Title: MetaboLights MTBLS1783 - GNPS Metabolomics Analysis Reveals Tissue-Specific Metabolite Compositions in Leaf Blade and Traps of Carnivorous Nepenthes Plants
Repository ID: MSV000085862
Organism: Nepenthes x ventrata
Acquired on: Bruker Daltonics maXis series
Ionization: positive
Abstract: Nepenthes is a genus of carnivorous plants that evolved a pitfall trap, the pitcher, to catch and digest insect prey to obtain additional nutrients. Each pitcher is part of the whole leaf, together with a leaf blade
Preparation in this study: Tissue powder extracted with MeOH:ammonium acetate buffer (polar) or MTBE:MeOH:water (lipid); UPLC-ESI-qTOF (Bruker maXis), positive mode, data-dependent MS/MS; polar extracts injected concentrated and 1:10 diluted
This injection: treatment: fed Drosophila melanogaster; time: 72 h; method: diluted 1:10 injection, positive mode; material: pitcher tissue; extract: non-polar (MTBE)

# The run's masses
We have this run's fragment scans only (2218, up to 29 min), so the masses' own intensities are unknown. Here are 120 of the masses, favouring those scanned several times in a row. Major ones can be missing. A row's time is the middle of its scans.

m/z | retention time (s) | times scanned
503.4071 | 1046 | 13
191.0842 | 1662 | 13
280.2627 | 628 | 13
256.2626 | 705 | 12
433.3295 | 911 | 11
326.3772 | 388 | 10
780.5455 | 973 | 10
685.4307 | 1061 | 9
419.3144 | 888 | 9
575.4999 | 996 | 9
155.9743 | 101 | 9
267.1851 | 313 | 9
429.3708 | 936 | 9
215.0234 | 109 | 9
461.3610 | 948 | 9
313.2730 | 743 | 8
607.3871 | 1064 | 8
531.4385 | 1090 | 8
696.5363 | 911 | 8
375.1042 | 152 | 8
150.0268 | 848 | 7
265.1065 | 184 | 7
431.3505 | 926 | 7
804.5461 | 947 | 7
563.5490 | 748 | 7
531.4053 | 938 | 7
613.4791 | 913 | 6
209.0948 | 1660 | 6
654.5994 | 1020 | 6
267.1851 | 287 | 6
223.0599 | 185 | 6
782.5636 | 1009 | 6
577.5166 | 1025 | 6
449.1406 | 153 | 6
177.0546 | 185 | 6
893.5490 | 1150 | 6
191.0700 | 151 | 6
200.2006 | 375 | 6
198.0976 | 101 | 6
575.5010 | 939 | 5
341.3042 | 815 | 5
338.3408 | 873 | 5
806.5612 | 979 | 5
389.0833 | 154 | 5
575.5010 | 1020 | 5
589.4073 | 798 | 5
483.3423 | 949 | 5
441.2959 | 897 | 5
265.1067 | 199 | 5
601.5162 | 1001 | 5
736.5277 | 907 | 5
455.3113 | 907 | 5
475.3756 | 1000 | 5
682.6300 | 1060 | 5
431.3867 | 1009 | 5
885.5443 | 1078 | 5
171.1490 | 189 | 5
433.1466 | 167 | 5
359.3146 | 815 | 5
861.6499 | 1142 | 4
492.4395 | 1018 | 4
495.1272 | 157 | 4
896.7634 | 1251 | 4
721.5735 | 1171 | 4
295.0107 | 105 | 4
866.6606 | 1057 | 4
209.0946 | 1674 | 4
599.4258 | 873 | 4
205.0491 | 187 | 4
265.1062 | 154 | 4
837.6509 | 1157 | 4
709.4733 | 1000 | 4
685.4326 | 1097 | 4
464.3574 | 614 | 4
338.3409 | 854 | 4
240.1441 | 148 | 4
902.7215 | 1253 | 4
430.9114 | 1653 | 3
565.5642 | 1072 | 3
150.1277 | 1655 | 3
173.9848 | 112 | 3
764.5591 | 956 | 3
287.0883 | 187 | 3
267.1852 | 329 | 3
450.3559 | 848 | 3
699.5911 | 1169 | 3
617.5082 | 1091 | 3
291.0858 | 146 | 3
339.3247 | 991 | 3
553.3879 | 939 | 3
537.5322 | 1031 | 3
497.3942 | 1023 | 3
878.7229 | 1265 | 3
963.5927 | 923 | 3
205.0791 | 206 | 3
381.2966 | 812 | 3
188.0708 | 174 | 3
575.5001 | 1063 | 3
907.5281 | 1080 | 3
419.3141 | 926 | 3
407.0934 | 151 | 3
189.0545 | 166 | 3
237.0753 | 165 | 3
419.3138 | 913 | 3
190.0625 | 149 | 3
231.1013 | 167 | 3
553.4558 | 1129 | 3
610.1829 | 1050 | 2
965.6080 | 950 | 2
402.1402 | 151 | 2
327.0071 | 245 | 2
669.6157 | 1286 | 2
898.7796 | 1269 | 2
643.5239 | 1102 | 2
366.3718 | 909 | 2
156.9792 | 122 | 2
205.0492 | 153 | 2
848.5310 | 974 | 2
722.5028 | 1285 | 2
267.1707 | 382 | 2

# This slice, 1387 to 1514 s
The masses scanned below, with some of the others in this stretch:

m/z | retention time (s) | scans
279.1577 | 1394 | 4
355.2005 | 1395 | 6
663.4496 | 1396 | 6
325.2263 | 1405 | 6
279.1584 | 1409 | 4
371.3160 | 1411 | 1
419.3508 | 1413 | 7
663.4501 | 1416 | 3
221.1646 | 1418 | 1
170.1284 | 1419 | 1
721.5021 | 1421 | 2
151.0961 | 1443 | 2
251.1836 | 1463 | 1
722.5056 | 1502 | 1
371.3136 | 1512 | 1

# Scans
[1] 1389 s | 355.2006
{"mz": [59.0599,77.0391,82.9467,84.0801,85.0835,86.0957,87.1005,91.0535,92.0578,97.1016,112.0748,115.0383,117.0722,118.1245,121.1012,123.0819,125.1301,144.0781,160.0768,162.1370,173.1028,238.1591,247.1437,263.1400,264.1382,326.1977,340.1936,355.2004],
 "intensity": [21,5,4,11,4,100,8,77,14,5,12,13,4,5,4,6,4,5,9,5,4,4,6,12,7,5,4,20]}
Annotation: Ion formula probably C21H27N2O3+. This scan alone may not settle the call. (p = 0.81).
Assigned peaks:
- m/z 355.2004 C21H27N2O3+ precursor
- m/z 264.1382 C18H18NO+ (C3H9NO2 lost)
- m/z 247.1437 C14H19N2O2+
- m/z 121.1012 C9H13+
- m/z 115.0383 C5H7O3+
- m/z 112.0748 C6H10NO+
- m/z 97.1016 C7H13+
- m/z 91.0535 C7H7+
- m/z 86.0957 C5H12N+
- m/z 84.0801 C5H10N+
- m/z 77.0391 C6H5+
- m/z 59.0599 C2H7N2+

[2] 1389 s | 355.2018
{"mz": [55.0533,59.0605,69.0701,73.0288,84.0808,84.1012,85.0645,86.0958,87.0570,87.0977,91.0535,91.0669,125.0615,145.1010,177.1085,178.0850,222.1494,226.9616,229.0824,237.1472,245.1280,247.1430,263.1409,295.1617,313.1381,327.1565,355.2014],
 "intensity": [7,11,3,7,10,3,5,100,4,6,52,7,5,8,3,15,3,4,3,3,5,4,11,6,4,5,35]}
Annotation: Ion formula probably C21H27N2O3+. This scan alone may not settle the call. (p = 0.77).
Assigned peaks:
- m/z 355.2014 C21H27N2O3+ precursor
- m/z 263.1409 C19H19O+ (C2H8N2O2 lost)
- m/z 247.1430 C14H19N2O2+
- m/z 245.1280 C14H17N2O2+
- m/z 178.0850 C10H12NO2+
- m/z 145.1010 C11H13+
- m/z 91.0535 C7H7+
- m/z 86.0958 C5H12N+
- m/z 85.0645 C5H9O+
- m/z 84.0808 C5H10N+
- m/z 73.0288 C3H5O2+
- m/z 59.0605 C2H7N2+
- m/z 55.0533 C4H7+

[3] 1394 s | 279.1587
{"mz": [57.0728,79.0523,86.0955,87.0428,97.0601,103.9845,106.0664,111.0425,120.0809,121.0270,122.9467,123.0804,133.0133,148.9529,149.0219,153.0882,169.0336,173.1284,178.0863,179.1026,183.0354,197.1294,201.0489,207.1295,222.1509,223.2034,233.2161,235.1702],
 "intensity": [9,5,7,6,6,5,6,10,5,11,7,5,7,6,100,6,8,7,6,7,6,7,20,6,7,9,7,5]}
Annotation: Likely formula C16H22O4 ([M+H]+, ion C16H23O4+). (p = 0.90).
Assigned peaks:
- m/z 235.1702 C15H23O2+ (CO2 lost)
- m/z 149.0219 C8H5O3+
- m/z 123.0804 C8H11O+
- m/z 121.0270 C7H5O2+
- m/z 111.0425 C6H7O2+
- m/z 87.0428 C4H7O2+
- m/z 79.0523 C6H7+
Ranked candidates for C16H22O4 [M+H]+:
- Dibutyl phthalate, CCCCOC(=O)c1ccccc1C(=O)OCCCC, p=0.24
- Diisobutyl phthalate, CC(C)COC(=O)c1ccccc1C(=O)OCC(C)C, p=0.06
- O=C1CCC2(CC1)OOC1(O2)C2CC3CC(C2)CC1C3, p=0.03
- not listed, p=0.67

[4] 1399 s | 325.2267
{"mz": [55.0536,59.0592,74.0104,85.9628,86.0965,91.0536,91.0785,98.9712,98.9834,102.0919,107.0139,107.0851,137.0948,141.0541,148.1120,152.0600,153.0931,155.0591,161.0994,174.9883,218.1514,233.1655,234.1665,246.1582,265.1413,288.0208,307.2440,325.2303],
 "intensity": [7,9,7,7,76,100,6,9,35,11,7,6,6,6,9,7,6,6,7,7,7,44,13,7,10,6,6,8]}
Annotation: Likely Denatonium, CC[N+](CC)(CC(=O)Nc1c(C)cccc1C)Cc1ccccc1 (C21H29N2O, [M]+). (p = 0.83).
Assigned peaks:
- m/z 233.1655 C14H21N2O+ (C7H8 lost)
- m/z 218.1514 C14H20NO+
- m/z 155.0591 C10H7N2+
- m/z 148.1120 C10H14N+
- m/z 137.0948 C9H13O+
- m/z 107.0851 C8H11+
- m/z 102.0919 C5H12NO+
- m/z 91.0536 C7H7+ benzyl/tropylium
- m/z 86.0965 C5H12N+
- m/z 59.0592 C2H7N2+
- m/z 55.0536 C4H7+
Ranked candidates for C21H29N2O [M]+:
- Denatonium, CC[N+](CC)(CC(=O)Nc1c(C)cccc1C)Cc1ccccc1, p=0.83
- not listed, p=0.17

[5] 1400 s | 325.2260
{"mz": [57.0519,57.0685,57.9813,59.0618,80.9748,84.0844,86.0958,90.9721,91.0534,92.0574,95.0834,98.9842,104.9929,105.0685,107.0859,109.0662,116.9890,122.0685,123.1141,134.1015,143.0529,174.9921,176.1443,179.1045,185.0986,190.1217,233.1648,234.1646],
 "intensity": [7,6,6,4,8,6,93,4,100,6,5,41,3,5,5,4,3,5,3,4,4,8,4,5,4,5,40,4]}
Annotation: Likely Denatonium, CC[N+](CC)(CC(=O)Nc1c(C)cccc1C)Cc1ccccc1 (C21H29N2O, [M]+). (p = 0.87).
Assigned peaks:
- m/z 233.1648 C14H21N2O+ (C7H8 lost)
- m/z 190.1217 C12H16NO+
- m/z 107.0859 C8H11+
- m/z 105.0685 C8H9+
- m/z 91.0534 C7H7+ benzyl/tropylium
- m/z 86.0958 C5H12N+
- m/z 59.0618 C2H7N2+
- m/z 57.0685 C4H9+
Ranked candidates for C21H29N2O [M]+:
- Denatonium, CC[N+](CC)(CC(=O)Nc1c(C)cccc1C)Cc1ccccc1, p=0.87
- not listed, p=0.13

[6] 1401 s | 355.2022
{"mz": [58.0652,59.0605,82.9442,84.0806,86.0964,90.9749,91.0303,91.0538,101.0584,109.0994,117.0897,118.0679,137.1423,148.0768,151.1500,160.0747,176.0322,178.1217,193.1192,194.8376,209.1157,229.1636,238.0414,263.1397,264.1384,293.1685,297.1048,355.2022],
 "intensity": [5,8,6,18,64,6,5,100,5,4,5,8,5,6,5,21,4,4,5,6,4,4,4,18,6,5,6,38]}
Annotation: Ion formula probably C21H27N2O3+. This scan alone may not settle the call. (p = 0.76).
Assigned peaks:
- m/z 355.2022 C21H27N2O3+ precursor
- m/z 264.1384 C18H18NO+ (C3H9NO2 lost)
- m/z 209.1157 C12H17O3+
- m/z 178.1217 C11H16NO+
- m/z 176.0322 C9H6NO3+
- m/z 160.0747 C10H10NO+
- m/z 117.0897 C6H13O2+
- m/z 101.0584 C5H9O2+
- m/z 91.0538 C7H7+
- m/z 91.0303 C5H3N2+
- m/z 86.0964 C5H12N+
- m/z 84.0806 C5H10N+
- m/z 59.0605 C2H7N2+
- m/z 58.0652 C3H8N+

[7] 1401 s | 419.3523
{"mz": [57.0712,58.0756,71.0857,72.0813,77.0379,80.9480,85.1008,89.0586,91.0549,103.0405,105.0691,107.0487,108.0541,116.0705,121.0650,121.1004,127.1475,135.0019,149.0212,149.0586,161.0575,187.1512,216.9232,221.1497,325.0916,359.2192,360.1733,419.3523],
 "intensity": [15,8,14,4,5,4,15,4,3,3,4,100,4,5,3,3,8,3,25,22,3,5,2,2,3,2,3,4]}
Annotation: Likely formula C27H46O3 ([M+H]+, ion C27H47O3+). (p = 0.95). Likely class: Fatty Acyls.
Assigned peaks:
- m/z 419.3523 C27H47O3+ precursor
- m/z 149.0586 C9H9O2+
- m/z 127.1475 C9H19+
- m/z 107.0487 C7H7O+
- m/z 85.1008 C6H13+
- m/z 77.0379 C6H5+
- m/z 71.0857 C5H11+
- m/z 57.0712 C4H9+
Ranked candidates for C27H46O3 [M+H]+:
- octadecyl 3-(4-hydroxyphenyl)propanoate, CCCCCCCCCCCCCCCCCCOC(=O)CCc1ccc(O)cc1, p=0.29
- not listed, p=0.71

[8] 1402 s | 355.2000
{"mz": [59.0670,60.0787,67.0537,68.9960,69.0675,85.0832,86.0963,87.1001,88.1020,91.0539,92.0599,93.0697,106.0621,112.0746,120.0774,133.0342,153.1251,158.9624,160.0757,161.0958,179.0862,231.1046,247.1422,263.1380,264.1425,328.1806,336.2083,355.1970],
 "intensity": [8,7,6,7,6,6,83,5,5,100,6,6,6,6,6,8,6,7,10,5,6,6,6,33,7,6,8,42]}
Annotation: Ion formula probably C21H27N2O3+. This scan alone may not settle the call. (p = 0.79).
Assigned peaks:
- m/z 355.1970 C21H27N2O3+ precursor
- m/z 263.1380 C14H19N2O3+ (C7H8 lost)
- m/z 247.1422 C14H19N2O2+
- m/z 179.0862 C14H11+
- m/z 161.0958 C11H13O+
- m/z 160.0757 C10H10NO+
- m/z 153.1251 C10H17O+
- m/z 112.0746 C6H10NO+
- m/z 93.0697 C7H9+
- m/z 91.0539 C7H7+
- m/z 86.0963 C5H12N+
- m/z 68.9960 C3HO2+
- m/z 67.0537 C5H7+

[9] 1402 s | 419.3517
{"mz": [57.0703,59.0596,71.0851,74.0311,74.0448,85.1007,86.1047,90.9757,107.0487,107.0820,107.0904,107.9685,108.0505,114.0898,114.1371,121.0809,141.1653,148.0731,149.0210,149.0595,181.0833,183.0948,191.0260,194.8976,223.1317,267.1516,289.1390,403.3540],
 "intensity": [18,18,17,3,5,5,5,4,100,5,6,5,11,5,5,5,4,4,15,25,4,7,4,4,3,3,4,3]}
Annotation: Likely formula C27H46O3 ([M+H]+, ion C27H47O3+). This scan alone may not settle the call. (p = 0.92).
Assigned peaks:
- m/z 149.0595 C9H9O2+
- m/z 107.0487 C7H7O+
- m/z 85.1007 C6H13+
- m/z 71.0851 C5H11+
- m/z 57.0703 C4H9+
Ranked candidates for C27H46O3 [M+H]+:
- octadecyl 3-(4-hydroxyphenyl)propanoate, CCCCCCCCCCCCCCCCCCOC(=O)CCc1ccc(O)cc1, p=0.26
- not listed, p=0.74

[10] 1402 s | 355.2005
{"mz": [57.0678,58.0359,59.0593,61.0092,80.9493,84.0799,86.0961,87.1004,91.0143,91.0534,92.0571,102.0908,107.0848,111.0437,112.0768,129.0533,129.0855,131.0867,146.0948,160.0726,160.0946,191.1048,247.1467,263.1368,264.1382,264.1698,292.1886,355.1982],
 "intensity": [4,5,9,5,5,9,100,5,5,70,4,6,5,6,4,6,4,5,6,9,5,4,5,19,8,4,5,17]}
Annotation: Ion formula probably C21H27N2O3+. This scan alone may not settle the call. (p = 0.79).
Assigned peaks:
- m/z 355.1982 C21H27N2O3+ precursor
- m/z 263.1368 C14H19N2O3+ (C7H8 lost)
- m/z 247.1467 C19H19+
- m/z 191.1048 C12H15O2+
- m/z 160.0946 C7H14NO3+
- m/z 146.0948 C10H12N+
- m/z 129.0533 C6H9O3+
- m/z 112.0768 C6H10NO+
- m/z 111.0437 C6H7O2+
- m/z 107.0848 C8H11+
- m/z 102.0908 C5H12NO+
- m/z 91.0534 C7H7+
- m/z 86.0961 C5H12N+
- m/z 84.0799 C5H10N+
- m/z 59.0593 C2H7N2+

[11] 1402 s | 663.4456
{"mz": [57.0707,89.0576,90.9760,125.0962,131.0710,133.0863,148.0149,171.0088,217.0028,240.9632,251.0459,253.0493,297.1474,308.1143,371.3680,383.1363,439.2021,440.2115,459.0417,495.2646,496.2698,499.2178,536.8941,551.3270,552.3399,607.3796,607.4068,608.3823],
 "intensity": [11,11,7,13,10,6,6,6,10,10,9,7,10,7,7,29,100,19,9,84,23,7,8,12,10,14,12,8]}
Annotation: Likely formula C42H63O4P ([M+H]+, ion C42H64O4P+). This scan alone may not settle the call. (p = 0.83).
Assigned peaks:
- m/z 551.3270 C34H48O4P+
- m/z 495.2646 C30H40O4P+
- m/z 439.2021 C26H32O4P+
- m/z 383.1363 C22H24O4P+
- m/z 371.3680 C27H47+
- m/z 217.0028 C11H6O3P+
- m/z 125.0962 C8H13O+
- m/z 57.0707 C4H9+
Ranked candidates for C42H63O4P [M+H]+:
- Tris(2,4-di-tert-butylphenyl)phosphate, CC(C)(C)c1ccc(OP(=O)(Oc2ccc(C(C)(C)C)cc2C(C)(C)C)Oc2ccc(C(C)(C)C)cc2C(C)(C)C)c(C(C)(C)C)c1, p=0.29
- tris(2,6-ditert-butylphenyl) phosphate, CC(C)(C)c1cccc(C(C)(C)C)c1OP(=O)(Oc1c(C(C)(C)C)cccc1C(C)(C)C)Oc1c(C(C)(C)C)cccc1C(C)(C)C, p=0.05
- tris(2,5-ditert-butylphenyl) phosphate, CC(C)(C)c1ccc(C(C)(C)C)c(OP(=O)(Oc2cc(C(C)(C)C)ccc2C(C)(C)C)Oc2cc(C(C)(C)C)ccc2C(C)(C)C)c1, p=0.05
- tris(2,3-ditert-butylphenyl) phosphate, CC(C)(C)c1cccc(OP(=O)(Oc2cccc(C(C)(C)C)c2C(C)(C)C)Oc2cccc(C(C)(C)C)c2C(C)(C)C)c1C(C)(C)C, p=0.04
- not listed, p=0.57

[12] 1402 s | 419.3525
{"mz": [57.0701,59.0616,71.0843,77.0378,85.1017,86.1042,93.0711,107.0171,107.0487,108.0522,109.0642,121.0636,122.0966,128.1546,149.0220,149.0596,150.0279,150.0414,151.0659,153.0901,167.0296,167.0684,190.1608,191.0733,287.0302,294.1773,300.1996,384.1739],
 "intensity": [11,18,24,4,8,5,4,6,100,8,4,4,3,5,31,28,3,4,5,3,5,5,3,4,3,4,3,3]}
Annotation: Likely formula C27H46O3 ([M+H]+, ion C27H47O3+). (p = 0.94).
Assigned peaks:
- m/z 167.0684 C9H11O3+
- m/z 149.0596 C9H9O2+
- m/z 107.0487 C7H7O+
- m/z 85.1017 C6H13+
- m/z 71.0843 C5H11+
- m/z 57.0701 C4H9+
Ranked candidates for C27H46O3 [M+H]+:
- octadecyl 3-(4-hydroxyphenyl)propanoate, CCCCCCCCCCCCCCCCCCOC(=O)CCc1ccc(O)cc1, p=0.29
- not listed, p=0.71

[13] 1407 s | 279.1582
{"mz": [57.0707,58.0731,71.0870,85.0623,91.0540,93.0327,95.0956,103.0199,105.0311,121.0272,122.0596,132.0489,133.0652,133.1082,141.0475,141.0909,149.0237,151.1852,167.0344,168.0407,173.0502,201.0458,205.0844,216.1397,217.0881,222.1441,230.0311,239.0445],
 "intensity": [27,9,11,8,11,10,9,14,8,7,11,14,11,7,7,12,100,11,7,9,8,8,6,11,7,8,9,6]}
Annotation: Likely formula C16H22O4 ([M+H]+, ion C16H23O4+). (p = 0.86). Likely class: Benzene and substituted derivatives.
Assigned peaks:
- m/z 205.0844 C12H13O3+ (C4H10O lost)
- m/z 167.0344 C8H7O4+
- m/z 149.0237 C8H5O3+
- m/z 141.0909 C8H13O2+
- m/z 133.0652 C9H9O+
- m/z 121.0272 C7H5O2+
- m/z 93.0327 C6H5O+
- m/z 91.0540 C7H7+
- m/z 57.0707 C4H9+
Ranked candidates for C16H22O4 [M+H]+:
- Octyl hydrogen phthalate, CCCCCCCCOC(=O)c1ccccc1C(=O)O, p=0.10
- Diisobutyl phthalate, CC(C)COC(=O)c1ccccc1C(=O)OCC(C)C, p=0.06
- Dibutyl phthalate, CCCCOC(=O)c1ccccc1C(=O)OCCCC, p=0.05
- 2-(5-methylheptoxycarbonyl)benzoic acid, CCC(C)CCCCOC(=O)c1ccccc1C(=O)O, p=0.05
- not listed, p=0.74

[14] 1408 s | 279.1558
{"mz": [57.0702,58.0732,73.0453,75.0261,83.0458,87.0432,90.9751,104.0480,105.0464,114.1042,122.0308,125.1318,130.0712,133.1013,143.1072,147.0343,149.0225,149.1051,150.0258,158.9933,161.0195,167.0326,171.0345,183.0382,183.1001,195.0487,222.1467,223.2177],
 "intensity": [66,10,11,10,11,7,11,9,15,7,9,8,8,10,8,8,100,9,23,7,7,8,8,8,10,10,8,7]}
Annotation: Tentatively Dibutyl phthalate, CCCCOC(=O)c1ccccc1C(=O)OCCCC or a related isomer (C16H22O4, [M+H]+). This scan alone may not settle the call. (p = 0.52).
Assigned peaks:
- m/z 183.1001 C10H15O3+ (C6H8O lost)
- m/z 167.0326 C8H7O4+
- m/z 149.0225 C8H5O3+
- m/z 143.1072 C8H15O2+
- m/z 133.1013 C10H13+
- m/z 125.1318 C9H17+
- m/z 87.0432 C4H7O2+
- m/z 57.0702 C4H9+
Ranked candidates for C16H22O4 [M+H]+:
- Dibutyl phthalate, CCCCOC(=O)c1ccccc1C(=O)OCCCC, p=0.09
- Octyl hydrogen phthalate, CCCCCCCCOC(=O)c1ccccc1C(=O)O, p=0.06
- Diisobutyl phthalate, CC(C)COC(=O)c1ccccc1C(=O)OCC(C)C, p=0.06
- 1-O-butyl 2-O-tert-butyl benzene-1,2-dicarboxylate, CCCCOC(=O)c1ccccc1C(=O)OC(C)(C)C, p=0.03
- not listed, p=0.76

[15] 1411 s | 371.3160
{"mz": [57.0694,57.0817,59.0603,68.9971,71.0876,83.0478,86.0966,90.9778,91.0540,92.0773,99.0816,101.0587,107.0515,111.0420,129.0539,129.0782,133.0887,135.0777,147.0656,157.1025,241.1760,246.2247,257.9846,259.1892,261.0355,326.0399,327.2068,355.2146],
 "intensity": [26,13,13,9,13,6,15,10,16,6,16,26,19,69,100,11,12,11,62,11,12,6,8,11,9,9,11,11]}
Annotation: Fragments with one fitting formula: 99.0816 C6H11O+, 91.0540 C7H7+, 86.0966 C5H12N+, 59.0603 C2H7N2+, 57.0694 C4H9+.

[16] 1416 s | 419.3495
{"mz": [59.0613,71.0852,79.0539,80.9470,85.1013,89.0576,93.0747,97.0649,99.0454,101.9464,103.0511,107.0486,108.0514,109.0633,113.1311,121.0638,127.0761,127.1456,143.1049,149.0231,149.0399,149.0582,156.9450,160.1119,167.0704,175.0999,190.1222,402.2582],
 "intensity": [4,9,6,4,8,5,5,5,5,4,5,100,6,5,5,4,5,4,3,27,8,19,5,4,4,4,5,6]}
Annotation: Tentatively octadecyl 3-(4-hydroxyphenyl)propanoate, CCCCCCCCCCCCCCCCCCOC(=O)CCc1ccc(O)cc1 or a related isomer (C27H46O3, [M+H]+). (p = 0.51).
Assigned peaks:
- m/z 149.0582 C9H9O2+
- m/z 127.0761 C7H11O2+
- m/z 121.0638 C8H9O+
- m/z 113.1311 C8H17+
- m/z 109.0633 C7H9O+
- m/z 107.0486 C7H7O+
- m/z 97.0649 C6H9O+
- m/z 85.1013 C6H13+
- m/z 79.0539 C6H7+
- m/z 71.0852 C5H11+
Ranked candidates for C27H46O3 [M+H]+:
- octadecyl 3-(4-hydroxyphenyl)propanoate, CCCCCCCCCCCCCCCCCCOC(=O)CCc1ccc(O)cc1, p=0.40
- not listed, p=0.60

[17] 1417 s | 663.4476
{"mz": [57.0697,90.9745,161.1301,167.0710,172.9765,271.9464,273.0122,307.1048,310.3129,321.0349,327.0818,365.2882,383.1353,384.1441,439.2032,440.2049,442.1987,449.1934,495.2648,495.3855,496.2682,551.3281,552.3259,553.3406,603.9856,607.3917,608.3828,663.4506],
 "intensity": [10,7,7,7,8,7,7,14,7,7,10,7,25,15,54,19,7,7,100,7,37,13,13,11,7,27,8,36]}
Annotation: Likely Tris(2,4-di-tert-butylphenyl)phosphate, CC(C)(C)c1ccc(OP(=O)(Oc2ccc(C(C)(C)C)cc2C(C)(C)C)Oc2ccc(C(C)(C)C)cc2C(C)(C)C)c(C(C)(C)C)c1 (C42H63O4P, [M+H]+). (p = 0.77). Likely class: Organic phosphoric acids and derivatives.
Assigned peaks:
- m/z 663.4506 C42H64O4P+ precursor
- m/z 607.3917 C38H56O4P+ (C4H8 lost)
- m/z 553.3406 C34H50O4P+
- m/z 551.3281 C34H48O4P+
- m/z 495.2648 C30H40O4P+
- m/z 439.2032 C26H32O4P+
- m/z 383.1353 C22H24O4P+
- m/z 57.0697 C4H9+
Ranked candidates for C42H63O4P [M+H]+:
- Tris(2,4-di-tert-butylphenyl)phosphate, CC(C)(C)c1ccc(OP(=O)(Oc2ccc(C(C)(C)C)cc2C(C)(C)C)Oc2ccc(C(C)(C)C)cc2C(C)(C)C)c(C(C)(C)C)c1, p=0.77
- not listed, p=0.23

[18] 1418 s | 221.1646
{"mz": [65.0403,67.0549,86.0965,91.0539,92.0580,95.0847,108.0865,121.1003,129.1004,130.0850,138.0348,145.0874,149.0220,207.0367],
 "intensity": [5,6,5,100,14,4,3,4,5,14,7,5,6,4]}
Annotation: Ion formula probably C13H21N2O+. (p = 0.89).
Assigned peaks:
- m/z 129.1004 C6H13N2O+ (C7H8 lost)
- m/z 91.0539 C7H7+
- m/z 86.0965 C5H12N+
- m/z 67.0549 C5H7+

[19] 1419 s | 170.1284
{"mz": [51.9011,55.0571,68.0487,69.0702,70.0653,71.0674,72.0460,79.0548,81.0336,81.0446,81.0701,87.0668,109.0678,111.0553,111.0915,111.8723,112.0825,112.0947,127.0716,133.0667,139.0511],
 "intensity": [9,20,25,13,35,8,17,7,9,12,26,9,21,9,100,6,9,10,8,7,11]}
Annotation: Likely formula C8H15N3O ([M+H]+, ion C8H16N3O+). (p = 0.81).
Assigned peaks:
- m/z 111.0915 C6H11N2+ (C2H5NO lost)
- m/z 111.0553 C5H7N2O+ (C3H9N lost)
- m/z 81.0701 C6H9+ (C2H7N3O lost)
- m/z 81.0446 C4H5N2+ (C4H11NO lost)
- m/z 81.0336 C5H5O+ (C3H11N3 lost)
- m/z 79.0548 C6H7+ (C2H9N3O lost)
- m/z 70.0653 C4H8N+
- m/z 69.0702 C5H9+
- m/z 68.0487 C4H6N+
Ranked candidates for C8H15N3O [M+H]+:
- 1,2,9-triazaspiro[5.5]undecan-3-one, O=C1CCC2(CCNCC2)NN1, p=0.16
- N-[(1-methylpiperidin-4-ylidene)amino]acetamide, CC(=O)NN=C1CCN(C)CC1, p=0.09
- N'-(5,5-dimethyl-3,4-dihydropyrrol-2-yl)acetohydrazide, CC(=O)NNC1=NC(C)(C)CC1, p=0.08
- not listed, p=0.67

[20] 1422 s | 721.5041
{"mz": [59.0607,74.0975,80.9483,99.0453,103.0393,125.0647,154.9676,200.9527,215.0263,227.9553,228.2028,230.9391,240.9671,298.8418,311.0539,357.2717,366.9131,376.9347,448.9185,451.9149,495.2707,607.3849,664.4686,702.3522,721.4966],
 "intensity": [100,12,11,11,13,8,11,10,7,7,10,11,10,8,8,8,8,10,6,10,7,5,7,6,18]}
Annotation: Fragments with one fitting formula: 99.0453 C5H7O2+, 74.0975 C4H12N+, 59.0607 C2H7N2+.

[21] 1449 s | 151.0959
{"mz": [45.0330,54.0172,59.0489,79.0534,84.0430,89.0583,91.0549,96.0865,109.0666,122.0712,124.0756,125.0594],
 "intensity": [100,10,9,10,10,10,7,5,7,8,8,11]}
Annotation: Likely formula C6H14O4 ([M+H]+, ion C6H15O4+). (p = 0.89).
Assigned peaks:
- m/z 89.0583 C4H9O2+ (C2H6O2 lost)
- m/z 79.0534 C6H7+
- m/z 59.0489 C3H7O+ (C3H8O3 lost)
- m/z 45.0330 C2H5O+
Ranked candidates for C6H14O4 [M+H]+:
- Triethylene glycol, OCCOCCOCCO, p=0.36
- not listed, p=0.64

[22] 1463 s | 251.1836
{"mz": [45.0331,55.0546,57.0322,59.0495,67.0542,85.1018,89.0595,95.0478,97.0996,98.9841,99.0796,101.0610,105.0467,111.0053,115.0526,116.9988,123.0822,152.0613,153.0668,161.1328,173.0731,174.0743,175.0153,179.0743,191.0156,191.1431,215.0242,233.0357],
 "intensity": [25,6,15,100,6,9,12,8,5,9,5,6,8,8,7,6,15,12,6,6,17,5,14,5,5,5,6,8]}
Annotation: Fragments with one fitting formula: 97.0996 C7H13+, 89.0595 C4H9O2+, 85.1018 C6H13+, 67.0542 C5H7+, 59.0495 C3H7O+, 55.0546 C4H7+, 45.0331 C2H5O+. Candidate ion formulas, none certain: C12H27O5+ 0.42.

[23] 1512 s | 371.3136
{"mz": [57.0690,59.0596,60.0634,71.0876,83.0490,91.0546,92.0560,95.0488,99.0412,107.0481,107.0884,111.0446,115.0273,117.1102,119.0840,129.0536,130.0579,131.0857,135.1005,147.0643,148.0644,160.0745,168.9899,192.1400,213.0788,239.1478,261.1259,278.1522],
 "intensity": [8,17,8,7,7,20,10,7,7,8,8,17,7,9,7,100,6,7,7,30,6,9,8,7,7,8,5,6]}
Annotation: The ion is C22H43O4+. (p = 0.98).
Assigned peaks:
- m/z 147.0643 C6H11O4+
- m/z 135.1005 C6H15O3+
- m/z 131.0857 C10H11+
- m/z 129.0536 C6H9O3+
- m/z 119.0840 C9H11+
- m/z 111.0446 C6H7O2+
- m/z 107.0481 C7H7O+
- m/z 95.0488 C6H7O+
- m/z 91.0546 C7H7+
- m/z 83.0490 C5H7O+
- m/z 57.0690 C4H9+

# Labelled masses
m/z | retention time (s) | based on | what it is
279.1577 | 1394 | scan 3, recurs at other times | probably C16H22O4 [M+H]+ (perhaps background, or a peak's tail)
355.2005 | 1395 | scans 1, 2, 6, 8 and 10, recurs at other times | tentatively C21H27N2O3+ (perhaps background, or a peak's tail)
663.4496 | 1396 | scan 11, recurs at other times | probably C42H63O4P [M+H]+ (perhaps background, or a peak's tail)
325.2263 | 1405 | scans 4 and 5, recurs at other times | likely Denatonium, C21H29N2O [M]+, usually a lab contaminant (perhaps background, or a peak's tail)
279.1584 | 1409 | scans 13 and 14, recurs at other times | tentatively Dibutyl phthalate or an isomer, C16H22O4 [M+H]+, usually a lab contaminant (perhaps background, or a peak's tail)
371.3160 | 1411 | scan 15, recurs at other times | no label (perhaps background, or a peak's tail)
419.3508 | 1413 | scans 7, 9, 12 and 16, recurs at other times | tentatively octadecyl 3-(4-hydroxyphenyl)propanoate or an isomer, C27H46O3 [M+H]+, usually a lab contaminant (perhaps background, or a peak's tail)
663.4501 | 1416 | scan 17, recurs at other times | likely Tris(2,4-di-tert-butylphenyl)phosphate, C42H63O4P [M+H]+, usually a lab contaminant (perhaps background, or a peak's tail)
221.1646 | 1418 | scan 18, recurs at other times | tentatively C13H21N2O+ (perhaps background, or a peak's tail)
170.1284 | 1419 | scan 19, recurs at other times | probably C8H15N3O [M+H]+ (perhaps background, or a peak's tail)
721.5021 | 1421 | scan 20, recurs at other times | no label (perhaps background, or a peak's tail)
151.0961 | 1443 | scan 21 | probably C6H14O4 [M+H]+
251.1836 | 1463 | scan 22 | no label
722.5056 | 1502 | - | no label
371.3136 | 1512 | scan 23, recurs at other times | C22H43O4+ (perhaps background, or a peak's tail)